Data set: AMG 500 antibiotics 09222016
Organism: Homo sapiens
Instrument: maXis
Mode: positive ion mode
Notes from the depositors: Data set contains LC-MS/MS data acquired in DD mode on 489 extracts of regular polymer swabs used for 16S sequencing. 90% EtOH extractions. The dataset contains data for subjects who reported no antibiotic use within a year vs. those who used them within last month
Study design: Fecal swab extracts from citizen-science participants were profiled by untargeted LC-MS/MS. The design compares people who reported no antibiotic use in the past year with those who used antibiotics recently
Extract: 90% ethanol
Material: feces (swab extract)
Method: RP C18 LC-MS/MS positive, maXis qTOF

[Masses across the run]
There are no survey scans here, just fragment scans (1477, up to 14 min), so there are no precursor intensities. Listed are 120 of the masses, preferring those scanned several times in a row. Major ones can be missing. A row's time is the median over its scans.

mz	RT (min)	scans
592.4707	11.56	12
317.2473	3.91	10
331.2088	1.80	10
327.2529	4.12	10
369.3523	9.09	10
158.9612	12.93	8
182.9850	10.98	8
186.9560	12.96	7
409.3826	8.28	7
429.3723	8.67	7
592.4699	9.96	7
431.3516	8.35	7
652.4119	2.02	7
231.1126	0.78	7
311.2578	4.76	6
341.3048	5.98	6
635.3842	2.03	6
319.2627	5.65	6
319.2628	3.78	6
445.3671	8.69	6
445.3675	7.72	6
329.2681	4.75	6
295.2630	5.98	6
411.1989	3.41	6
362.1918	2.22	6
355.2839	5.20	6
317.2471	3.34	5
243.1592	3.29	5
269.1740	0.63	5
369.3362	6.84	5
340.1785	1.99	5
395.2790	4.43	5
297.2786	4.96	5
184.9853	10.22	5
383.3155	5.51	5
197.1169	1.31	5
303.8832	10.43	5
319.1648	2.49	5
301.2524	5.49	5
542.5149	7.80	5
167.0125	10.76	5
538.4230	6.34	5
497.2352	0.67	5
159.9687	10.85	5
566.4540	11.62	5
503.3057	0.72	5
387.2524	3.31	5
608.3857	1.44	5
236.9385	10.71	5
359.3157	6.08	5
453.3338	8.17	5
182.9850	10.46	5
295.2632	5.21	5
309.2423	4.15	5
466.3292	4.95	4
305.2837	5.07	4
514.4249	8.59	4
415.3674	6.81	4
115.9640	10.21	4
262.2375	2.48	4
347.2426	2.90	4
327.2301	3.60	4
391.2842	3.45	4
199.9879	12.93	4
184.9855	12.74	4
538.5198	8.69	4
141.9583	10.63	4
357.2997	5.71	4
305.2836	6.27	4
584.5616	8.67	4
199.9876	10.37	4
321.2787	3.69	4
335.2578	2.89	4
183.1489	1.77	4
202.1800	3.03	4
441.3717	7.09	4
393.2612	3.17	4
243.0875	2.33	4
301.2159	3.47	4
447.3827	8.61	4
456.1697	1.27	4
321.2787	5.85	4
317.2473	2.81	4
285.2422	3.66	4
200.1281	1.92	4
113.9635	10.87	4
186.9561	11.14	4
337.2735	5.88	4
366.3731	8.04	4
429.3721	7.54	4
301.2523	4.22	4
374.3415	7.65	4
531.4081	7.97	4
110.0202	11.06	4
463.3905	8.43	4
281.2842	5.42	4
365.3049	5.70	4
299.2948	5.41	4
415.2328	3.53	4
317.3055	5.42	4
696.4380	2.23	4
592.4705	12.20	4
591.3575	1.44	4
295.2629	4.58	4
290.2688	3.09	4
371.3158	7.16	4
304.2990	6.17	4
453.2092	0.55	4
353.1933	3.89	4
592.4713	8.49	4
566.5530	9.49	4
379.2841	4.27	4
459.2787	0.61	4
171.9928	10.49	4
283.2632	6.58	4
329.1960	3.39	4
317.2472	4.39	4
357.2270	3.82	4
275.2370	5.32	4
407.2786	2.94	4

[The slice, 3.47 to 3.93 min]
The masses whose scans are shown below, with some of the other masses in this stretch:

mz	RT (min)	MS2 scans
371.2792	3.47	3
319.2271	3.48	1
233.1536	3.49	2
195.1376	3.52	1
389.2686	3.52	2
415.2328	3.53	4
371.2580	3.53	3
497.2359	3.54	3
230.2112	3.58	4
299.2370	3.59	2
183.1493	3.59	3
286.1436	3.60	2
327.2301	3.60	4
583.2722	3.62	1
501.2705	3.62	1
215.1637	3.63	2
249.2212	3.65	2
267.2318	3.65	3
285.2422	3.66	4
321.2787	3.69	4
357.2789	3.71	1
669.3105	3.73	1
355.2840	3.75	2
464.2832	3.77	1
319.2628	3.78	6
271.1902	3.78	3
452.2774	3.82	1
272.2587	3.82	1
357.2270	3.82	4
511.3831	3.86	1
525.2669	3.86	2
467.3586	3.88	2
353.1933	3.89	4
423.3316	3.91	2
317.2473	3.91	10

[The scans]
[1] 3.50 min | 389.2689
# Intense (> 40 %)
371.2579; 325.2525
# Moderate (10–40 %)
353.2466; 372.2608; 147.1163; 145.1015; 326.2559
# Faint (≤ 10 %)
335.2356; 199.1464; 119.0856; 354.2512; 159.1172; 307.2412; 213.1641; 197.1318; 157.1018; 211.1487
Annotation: Ion formula C24H37O4+; adduct and structure open. (p = 1.00). Likely class: Steroids and steroid derivatives.
Peak assignments:
371.2579 C24H35O3+
353.2466 C24H33O2+
335.2356 C24H31O+
325.2525 C23H33O+
307.2412 C23H31+
213.1641 C16H21+
211.1487 C16H19+
197.1318 C15H17+
159.1172 C12H15+
157.1018 C12H13+
147.1163 C11H15+
145.1015 C11H13+
119.0856 C9H11+

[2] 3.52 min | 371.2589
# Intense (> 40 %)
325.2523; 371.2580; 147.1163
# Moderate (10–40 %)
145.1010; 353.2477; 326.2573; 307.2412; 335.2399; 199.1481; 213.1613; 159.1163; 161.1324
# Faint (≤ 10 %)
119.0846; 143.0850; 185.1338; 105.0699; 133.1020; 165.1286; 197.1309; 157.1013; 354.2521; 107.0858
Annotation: Ion formula C24H35O3+; adduct and structure open. (p = 1.00). Likely class: Steroids and steroid derivatives.
Peak assignments:
371.2580 precursor
353.2477 C24H33O2+
325.2523 C23H33O+
307.2412 C23H31+
199.1481 C15H19+
161.1324 C12H17+
159.1163 C12H15+
157.1013 C12H13+
147.1163 C11H15+
145.1010 C11H13+
143.0850 C11H11+
119.0846 C9H11+
107.0858 C8H11+
105.0699 C8H9+

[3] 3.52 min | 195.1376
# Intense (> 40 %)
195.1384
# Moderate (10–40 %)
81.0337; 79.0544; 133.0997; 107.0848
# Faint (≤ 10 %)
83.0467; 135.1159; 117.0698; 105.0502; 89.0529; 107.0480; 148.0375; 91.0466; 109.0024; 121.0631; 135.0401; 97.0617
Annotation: Ion C12H19O2+, likely [M+H]+ of C12H18O2; structure open. (p = 0.86).
Ranked candidates for C12H18O2 [M+H]+:
19% C=C(C)C1CC=C(C)C(OC(C)=O)C1
8% (2-methyl-5-prop-1-en-2-ylcyclohexen-1-yl) acetate, C=C(C)C1CCC(C)=C(OC(C)=O)C1
6% (4-prop-1-en-2-ylcyclohexen-1-yl)methyl acetate, C=C(C)C1CC=C(COC(C)=O)CC1
67% none of these
Peak assignments:
195.1384 precursor
135.1159 C10H15+
117.0698 C9H9+
107.0848 C8H11+
107.0480 C7H7O+
81.0337 C5H5O+
79.0544 C6H7+

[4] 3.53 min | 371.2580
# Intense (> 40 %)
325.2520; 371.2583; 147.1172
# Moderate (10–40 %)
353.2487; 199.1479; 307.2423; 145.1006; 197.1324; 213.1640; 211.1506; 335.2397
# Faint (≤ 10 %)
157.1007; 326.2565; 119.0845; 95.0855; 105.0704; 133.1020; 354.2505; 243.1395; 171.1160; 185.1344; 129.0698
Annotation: Ion formula C24H35O3+; adduct and structure open. (p = 1.00). Likely class: Steroids and steroid derivatives.
Peak assignments:
371.2583 precursor
353.2487 C24H33O2+
325.2520 C23H33O+
307.2423 C23H31+
213.1640 C16H21+
199.1479 C15H19+
197.1324 C15H17+
171.1160 C13H15+
157.1007 C12H13+
147.1172 C11H15+
145.1006 C11H13+
129.0698 C10H9+
119.0845 C9H11+
105.0704 C8H9+
95.0855 C7H11+

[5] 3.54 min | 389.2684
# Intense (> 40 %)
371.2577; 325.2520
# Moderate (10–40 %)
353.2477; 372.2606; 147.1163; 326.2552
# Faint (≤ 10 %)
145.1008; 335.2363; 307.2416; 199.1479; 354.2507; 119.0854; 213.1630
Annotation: Ion formula C24H37O4+; adduct and structure open. (p = 1.00). Likely class: Steroids and steroid derivatives.
Peak assignments:
371.2577 C24H35O3+
353.2477 C24H33O2+
335.2363 C24H31O+
325.2520 C23H33O+
307.2416 C23H31+
213.1630 C16H21+
199.1479 C15H19+
147.1163 C11H15+
145.1008 C11H13+
119.0854 C9H11+

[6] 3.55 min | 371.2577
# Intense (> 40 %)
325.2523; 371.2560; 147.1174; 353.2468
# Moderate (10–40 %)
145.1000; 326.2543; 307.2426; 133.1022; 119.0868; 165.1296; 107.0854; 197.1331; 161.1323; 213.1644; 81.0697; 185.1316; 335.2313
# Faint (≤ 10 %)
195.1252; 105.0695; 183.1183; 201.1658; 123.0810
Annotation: Ion formula C24H35O3+; adduct and structure open. (p = 1.00). Likely class: Steroids and steroid derivatives.
Peak assignments:
371.2560 precursor
353.2468 C24H33O2+
325.2523 C23H33O+
307.2426 C23H31+
213.1644 C16H21+
197.1331 C15H17+
185.1316 C14H17+
161.1323 C12H17+
147.1174 C11H15+
145.1000 C11H13+
123.0810 C8H11O+
107.0854 C8H11+
105.0695 C8H9+
81.0697 C6H9+

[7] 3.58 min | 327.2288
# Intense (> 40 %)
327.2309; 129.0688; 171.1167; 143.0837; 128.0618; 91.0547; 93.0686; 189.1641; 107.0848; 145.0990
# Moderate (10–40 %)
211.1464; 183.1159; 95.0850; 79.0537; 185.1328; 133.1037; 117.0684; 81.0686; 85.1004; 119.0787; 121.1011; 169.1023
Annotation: Ion formula probably C20H32NaO2+. (p = 0.86).
Peak assignments:
327.2309 precursor
189.1641 C14H21+
185.1328 C14H17+
171.1167 C13H15+
129.0688 C10H9+
128.0618 C10H8+•
121.1011 C9H13+
107.0848 C8H11+
95.0850 C7H11+
91.0547 C7H7+
85.1004 C6H13+
79.0537 C6H7+

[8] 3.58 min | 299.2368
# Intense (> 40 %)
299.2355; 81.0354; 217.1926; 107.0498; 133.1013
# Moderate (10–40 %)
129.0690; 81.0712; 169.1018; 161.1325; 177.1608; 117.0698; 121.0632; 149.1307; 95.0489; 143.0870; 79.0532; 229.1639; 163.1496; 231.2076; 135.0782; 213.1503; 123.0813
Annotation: Ion formula probably C21H31O+. This scan alone may not settle the call.

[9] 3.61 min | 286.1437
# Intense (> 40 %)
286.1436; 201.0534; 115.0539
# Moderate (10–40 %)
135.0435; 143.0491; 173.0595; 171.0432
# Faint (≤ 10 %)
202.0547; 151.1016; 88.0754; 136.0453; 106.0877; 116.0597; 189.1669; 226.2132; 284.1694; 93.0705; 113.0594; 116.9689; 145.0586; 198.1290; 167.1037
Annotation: Level 3: C17H19NO3 | [M+H]+ | Piperine or isomer | O=C(C=CC=Cc1ccc2c(c1)OCO2)N1CCCCC1. Belongs to Alkaloids and derivatives.
Peak assignments:
286.1436 precursor
201.0534 C12H9O3+
173.0595 C11H9O2+
171.0432 C11H7O2+
143.0491 C10H7O+
135.0435 C8H7O2+
115.0539 C9H7+

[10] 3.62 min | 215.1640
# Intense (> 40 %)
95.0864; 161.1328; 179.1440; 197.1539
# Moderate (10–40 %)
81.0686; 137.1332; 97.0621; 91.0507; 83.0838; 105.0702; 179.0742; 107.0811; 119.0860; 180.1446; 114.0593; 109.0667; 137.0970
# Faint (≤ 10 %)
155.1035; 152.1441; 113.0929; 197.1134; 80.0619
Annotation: Ion formula C12H23O3+; adduct and structure open. Another ion of the same compound would help confirm this. (p = 0.98).
Peak assignments:
197.1539 C12H21O2+
161.1328 C12H17+
137.1332 C10H17+
119.0860 C9H11+
105.0702 C8H9+
95.0864 C7H11+

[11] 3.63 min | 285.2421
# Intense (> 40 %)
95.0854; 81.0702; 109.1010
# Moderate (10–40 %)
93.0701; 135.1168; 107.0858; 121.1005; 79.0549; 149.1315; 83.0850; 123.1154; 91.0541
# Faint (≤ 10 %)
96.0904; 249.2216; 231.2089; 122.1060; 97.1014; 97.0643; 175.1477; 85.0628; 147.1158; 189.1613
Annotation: Ion formula C17H33O3+; adduct and structure open. (p = 0.99).
Peak assignments:
249.2216 C17H29O+
149.1315 C11H17+
147.1158 C11H15+
135.1168 C10H15+
121.1005 C9H13+
109.1010 C8H13+
107.0858 C8H11+
97.1014 C7H13+
97.0643 C6H9O+
95.0854 C7H11+
93.0701 C7H9+
91.0541 C7H7+
83.0850 C6H11+
81.0702 C6H9+
79.0549 C6H7+

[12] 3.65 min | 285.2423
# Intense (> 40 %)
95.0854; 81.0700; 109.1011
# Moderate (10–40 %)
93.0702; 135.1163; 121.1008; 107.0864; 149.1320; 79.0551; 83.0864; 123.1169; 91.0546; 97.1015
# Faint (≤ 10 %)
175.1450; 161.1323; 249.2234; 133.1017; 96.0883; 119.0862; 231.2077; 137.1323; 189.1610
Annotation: Ion formula C17H33O3+; adduct and structure open. (p = 0.99).
Peak assignments:
149.1320 C11H17+
137.1323 C10H17+
135.1163 C10H15+
133.1017 C10H13+
123.1169 C9H15+
121.1008 C9H13+
119.0862 C9H11+
109.1011 C8H13+
97.1015 C7H13+
95.0854 C7H11+
93.0702 C7H9+
91.0546 C7H7+
81.0700 C6H9+

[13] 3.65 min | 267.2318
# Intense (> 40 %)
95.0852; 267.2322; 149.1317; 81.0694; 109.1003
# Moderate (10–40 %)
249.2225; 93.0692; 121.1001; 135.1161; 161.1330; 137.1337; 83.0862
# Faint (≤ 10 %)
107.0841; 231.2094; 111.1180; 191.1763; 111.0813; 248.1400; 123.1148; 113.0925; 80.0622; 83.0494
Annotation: Ion formula C17H31O2+; adduct and structure open. (p = 0.99).
Peak assignments:
267.2322 precursor
231.2094 C17H27+
149.1317 C11H17+
135.1161 C10H15+
121.1001 C9H13+
109.1003 C8H13+
95.0852 C7H11+
93.0692 C7H9+
83.0862 C6H11+
83.0494 C5H7O+
81.0694 C6H9+

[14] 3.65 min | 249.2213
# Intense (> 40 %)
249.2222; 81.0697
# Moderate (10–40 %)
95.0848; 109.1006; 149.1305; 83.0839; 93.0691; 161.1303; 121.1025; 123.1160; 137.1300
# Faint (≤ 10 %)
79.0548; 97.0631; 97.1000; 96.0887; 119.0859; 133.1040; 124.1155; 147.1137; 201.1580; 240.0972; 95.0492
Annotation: Ion formula C17H29O+; adduct and structure open. Another ion of the same compound would help confirm this. (p = 0.98).
Peak assignments:
249.2222 precursor
123.1160 C9H15+
119.0859 C9H11+
109.1006 C8H13+
95.0848 C7H11+
95.0492 C6H7O+
93.0691 C7H9+
81.0697 C6H9+
79.0548 C6H7+

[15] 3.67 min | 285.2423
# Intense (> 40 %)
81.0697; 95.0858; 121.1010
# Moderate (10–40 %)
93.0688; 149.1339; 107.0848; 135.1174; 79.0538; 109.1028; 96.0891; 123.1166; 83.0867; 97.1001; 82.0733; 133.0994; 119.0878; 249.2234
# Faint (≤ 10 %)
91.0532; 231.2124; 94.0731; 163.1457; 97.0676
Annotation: Ion formula C17H33O3+; adduct and structure open. (p = 0.99).
Peak assignments:
135.1174 C10H15+
123.1166 C9H15+
121.1010 C9H13+
107.0848 C8H11+
97.1001 C7H13+
95.0858 C7H11+
93.0688 C7H9+
91.0532 C7H7+
81.0697 C6H9+
79.0538 C6H7+

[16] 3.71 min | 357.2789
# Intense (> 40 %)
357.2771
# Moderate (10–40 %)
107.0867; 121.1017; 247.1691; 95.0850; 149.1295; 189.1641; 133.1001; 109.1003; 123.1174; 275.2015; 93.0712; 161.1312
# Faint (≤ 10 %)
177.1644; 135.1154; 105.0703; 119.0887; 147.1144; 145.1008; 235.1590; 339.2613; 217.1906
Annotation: Ion formula C24H37O2+; adduct and structure open.

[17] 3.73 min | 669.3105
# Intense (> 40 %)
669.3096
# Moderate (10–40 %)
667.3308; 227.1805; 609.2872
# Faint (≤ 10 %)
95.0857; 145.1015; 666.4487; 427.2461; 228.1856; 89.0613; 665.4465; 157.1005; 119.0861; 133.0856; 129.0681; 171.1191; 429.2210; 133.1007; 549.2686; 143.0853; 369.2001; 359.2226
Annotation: Ion formula probably C31H50NaO14+. This scan alone may not settle the call.

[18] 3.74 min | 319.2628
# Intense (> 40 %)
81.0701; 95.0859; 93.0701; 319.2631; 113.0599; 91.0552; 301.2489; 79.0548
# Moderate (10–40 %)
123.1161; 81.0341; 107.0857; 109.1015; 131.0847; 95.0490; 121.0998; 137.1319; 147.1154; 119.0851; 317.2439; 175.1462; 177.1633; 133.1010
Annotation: Ion formula C21H35O2+; adduct and structure open. (p = 1.00).
Peak assignments:
319.2631 precursor
177.1633 C13H21+
137.1319 C10H17+
133.1010 C10H13+
131.0847 C10H11+
123.1161 C9H15+
119.0851 C9H11+
113.0599 C6H9O2+
109.1015 C8H13+
107.0857 C8H11+
95.0859 C7H11+
95.0490 C6H7O+
93.0701 C7H9+
81.0701 C6H9+
81.0341 C5H5O+
79.0548 C6H7+

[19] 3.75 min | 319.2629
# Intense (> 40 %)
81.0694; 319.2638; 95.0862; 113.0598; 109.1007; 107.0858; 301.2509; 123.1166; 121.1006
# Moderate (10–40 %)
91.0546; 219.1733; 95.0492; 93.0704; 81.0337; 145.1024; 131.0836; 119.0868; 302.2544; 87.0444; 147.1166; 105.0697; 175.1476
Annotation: Ion formula C21H35O2+; adduct and structure open. (p = 1.00).
Peak assignments:
319.2638 precursor
301.2509 C21H33O+
219.1733 C15H23O+
175.1476 C13H19+
147.1166 C11H15+
123.1166 C9H15+
121.1006 C9H13+
113.0598 C6H9O2+
109.1007 C8H13+
107.0858 C8H11+
105.0697 C8H9+
95.0862 C7H11+
95.0492 C6H7O+
93.0704 C7H9+
91.0546 C7H7+
87.0444 C4H7O2+
81.0694 C6H9+
81.0337 C5H5O+

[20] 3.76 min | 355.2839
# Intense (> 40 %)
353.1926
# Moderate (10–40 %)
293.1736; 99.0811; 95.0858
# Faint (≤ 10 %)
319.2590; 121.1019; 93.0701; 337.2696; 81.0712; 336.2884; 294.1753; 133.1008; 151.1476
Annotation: Ion C21H39O4+, likely [M+H]+ of C21H38O4; structure open. Some main peaks are unassigned, so the spectrum may be mixed.

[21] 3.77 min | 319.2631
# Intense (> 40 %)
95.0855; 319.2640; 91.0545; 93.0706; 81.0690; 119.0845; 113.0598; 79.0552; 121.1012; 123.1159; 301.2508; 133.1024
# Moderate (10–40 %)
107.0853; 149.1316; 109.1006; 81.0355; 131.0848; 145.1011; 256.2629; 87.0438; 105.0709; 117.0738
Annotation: Comes out with scan 20, and together they fit one molecule, C21H38O4, as [M+H]+ there and [M+H-2H2O]+ here. So this ion is probably C21H35O2+.
Peak assignments:
319.2640 precursor
301.2508 C21H33O+
149.1316 C11H17+
145.1011 C11H13+
131.0848 C10H11+
123.1159 C9H15+
121.1012 C9H13+
119.0845 C9H11+
113.0598 C6H9O2+
109.1006 C8H13+
107.0853 C8H11+
95.0855 C7H11+
93.0706 C7H9+
91.0545 C7H7+
87.0438 C4H7O2+
81.0690 C6H9+

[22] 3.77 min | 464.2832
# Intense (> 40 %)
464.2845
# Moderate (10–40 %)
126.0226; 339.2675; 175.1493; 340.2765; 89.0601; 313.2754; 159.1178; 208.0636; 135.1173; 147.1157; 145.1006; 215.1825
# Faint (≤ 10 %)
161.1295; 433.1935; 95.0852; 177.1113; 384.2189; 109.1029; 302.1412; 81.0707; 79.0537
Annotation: Ion formula C26H42NO4S+; adduct and structure open. (p = 0.99). Likely class: Steroids and steroid derivatives.
Peak assignments:
464.2845 precursor
384.2189 C20H34NO4S+
340.2765 C24H36O+•
339.2675 C24H35O+
313.2754 C22H35N+•
302.1412 C14H24NO4S+
215.1825 C13H27S+
208.0636 C7H14NO4S+
147.1157 C11H15+
145.1006 C11H13+
135.1173 C10H15+
126.0226 C2H8NO3S+
95.0852 C7H11+
81.0707 C6H9+
79.0537 C6H7+

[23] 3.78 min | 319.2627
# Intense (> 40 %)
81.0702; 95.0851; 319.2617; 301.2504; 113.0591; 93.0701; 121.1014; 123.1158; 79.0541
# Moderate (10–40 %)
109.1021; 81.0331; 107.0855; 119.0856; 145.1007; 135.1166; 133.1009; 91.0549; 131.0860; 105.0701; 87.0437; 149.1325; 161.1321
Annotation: Appears at about the same time as scan 20, and the two masses fit one molecule, C21H38O4, as [M+H]+ there and [M+H-2H2O]+ here. The ion is then C21H35O2+.
Peak assignments:
319.2617 precursor
301.2504 C21H33O+
161.1321 C12H17+
149.1325 C11H17+
145.1007 C11H13+
135.1166 C10H15+
133.1009 C10H13+
131.0860 C10H11+
123.1158 C9H15+
121.1014 C9H13+
119.0856 C9H11+
113.0591 C6H9O2+
107.0855 C8H11+
105.0701 C8H9+
95.0851 C7H11+
93.0701 C7H9+
91.0549 C7H7+
87.0437 C4H7O2+
81.0702 C6H9+
81.0331 C5H5O+
79.0541 C6H7+

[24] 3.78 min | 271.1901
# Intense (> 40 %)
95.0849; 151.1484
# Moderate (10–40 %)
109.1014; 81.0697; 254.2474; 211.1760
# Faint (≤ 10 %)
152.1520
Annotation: Ion C15H27O4+, likely [M+H]+ of C15H26O4; structure open. (p = 0.90).
Ranked candidates for C15H26O4 [M+H]+:
8% [(Z)-2-acetyloxyundec-5-enyl] acetate, CCCCCC=CCCC(COC(C)=O)OC(C)=O
4% CC(=O)OCCC1C(C)(C)CCCC1(C)OC(C)=O
3% CCCCCC=CCC(CCOC(C)=O)OC(C)=O (in silico)
85% none of these
Peak assignments:
151.1484 C11H19+
109.1014 C8H13+
95.0849 C7H11+
81.0697 C6H9+

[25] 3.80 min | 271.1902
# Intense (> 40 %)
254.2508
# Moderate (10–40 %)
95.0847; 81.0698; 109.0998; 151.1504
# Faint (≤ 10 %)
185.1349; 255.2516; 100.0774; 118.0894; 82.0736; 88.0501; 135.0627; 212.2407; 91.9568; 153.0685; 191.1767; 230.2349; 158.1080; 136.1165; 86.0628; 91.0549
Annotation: Ion formula C15H27O4+; adduct and structure open. This scan alone may not settle the call. Some main peaks are unassigned, so the spectrum may be mixed.

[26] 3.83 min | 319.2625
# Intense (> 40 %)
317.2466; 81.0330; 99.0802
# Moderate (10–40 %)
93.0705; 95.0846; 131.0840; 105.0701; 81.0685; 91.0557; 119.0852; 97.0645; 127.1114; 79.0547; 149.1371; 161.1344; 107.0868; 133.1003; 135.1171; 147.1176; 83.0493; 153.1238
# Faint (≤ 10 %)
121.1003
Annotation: Appears at about the same time as scan 20, and the two masses fit one molecule, C21H38O4, as [M+H]+ there and [M+H-2H2O]+ here. That would make the ion C21H35O2+.
Ranked candidates for C21H34O2 [M+H]+:
25% 3alpha-hydroxy-5alpha-pregnan-20-one, CC(=O)C1CCC2C3CCC4CC(O)CCC4(C)C3CCC12C
7% 5alpha-pregnan-20beta-ol-3-one, CC(O)C1CCC2C3CCC4CC(=O)CCC4(C)C3CCC12C
7% CCC12CCC(=O)CC1CCC1C3CCC(OC)C3(C)CCC12
61% none of these
Peak assignments:
147.1176 C11H15+
135.1171 C10H15+
133.1003 C10H13+
127.1114 C8H15O+
121.1003 C9H13+
119.0852 C9H11+
105.0701 C8H9+
99.0802 C6H11O+
97.0645 C6H9O+
95.0846 C7H11+
93.0705 C7H9+
83.0493 C5H7O+
81.0330 C5H5O+
79.0547 C6H7+

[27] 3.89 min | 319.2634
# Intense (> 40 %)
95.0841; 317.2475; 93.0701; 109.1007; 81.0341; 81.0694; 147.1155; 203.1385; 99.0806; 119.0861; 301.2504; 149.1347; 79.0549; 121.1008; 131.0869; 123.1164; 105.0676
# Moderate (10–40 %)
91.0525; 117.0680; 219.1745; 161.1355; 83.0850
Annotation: Elutes with scan 20, and the two masses fit one molecule, C21H38O4, as [M+H]+ there and [M+H-2H2O]+ here. So this ion is probably C21H35O2+.

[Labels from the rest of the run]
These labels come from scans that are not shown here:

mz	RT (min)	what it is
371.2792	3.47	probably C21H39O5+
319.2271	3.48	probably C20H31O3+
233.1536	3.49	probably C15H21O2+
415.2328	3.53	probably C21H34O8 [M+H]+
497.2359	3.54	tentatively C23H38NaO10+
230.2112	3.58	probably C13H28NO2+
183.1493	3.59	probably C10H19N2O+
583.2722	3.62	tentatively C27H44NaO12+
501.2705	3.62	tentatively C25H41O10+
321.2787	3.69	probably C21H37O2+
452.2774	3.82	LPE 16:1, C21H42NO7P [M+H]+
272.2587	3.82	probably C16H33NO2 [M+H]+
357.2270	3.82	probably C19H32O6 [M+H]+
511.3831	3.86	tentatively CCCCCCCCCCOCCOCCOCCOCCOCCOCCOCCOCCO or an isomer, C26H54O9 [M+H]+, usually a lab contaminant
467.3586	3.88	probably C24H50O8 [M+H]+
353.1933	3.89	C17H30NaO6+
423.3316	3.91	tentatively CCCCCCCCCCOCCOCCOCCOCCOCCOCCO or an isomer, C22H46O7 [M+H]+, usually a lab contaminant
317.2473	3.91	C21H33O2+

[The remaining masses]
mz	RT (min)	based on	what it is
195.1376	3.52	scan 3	probably C12H18O2 [M+H]+
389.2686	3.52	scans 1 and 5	C24H37O4+
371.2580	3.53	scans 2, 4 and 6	C24H35O3+
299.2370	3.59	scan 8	tentatively C21H31O+
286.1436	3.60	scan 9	tentatively Piperine or an isomer, C17H19NO3 [M+H]+
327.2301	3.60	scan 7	tentatively C20H32NaO2+
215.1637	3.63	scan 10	probably C12H23O3+
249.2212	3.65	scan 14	probably C17H29O+
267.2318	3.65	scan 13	C17H31O2+
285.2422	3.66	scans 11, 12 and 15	C17H33O3+
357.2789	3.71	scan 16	probably C24H37O2+
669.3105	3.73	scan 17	tentatively C31H50NaO14+
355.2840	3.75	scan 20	probably C21H38O4 [M+H]+ (the spectrum may be mixed)
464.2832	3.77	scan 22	C26H42NO4S+
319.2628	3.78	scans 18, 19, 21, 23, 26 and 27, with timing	probably [M+H-2H2O]+ of the molecule that gives 355.2840 (C21H38O4)
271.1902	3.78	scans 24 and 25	probably C15H26O4 [M+H]+
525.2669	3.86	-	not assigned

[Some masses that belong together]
- At 3.75 min, 2 masses probably come from one molecule, C21H38O4: 355.2840 [M+H]+ and 319.2628 [M+H-2H2O]+.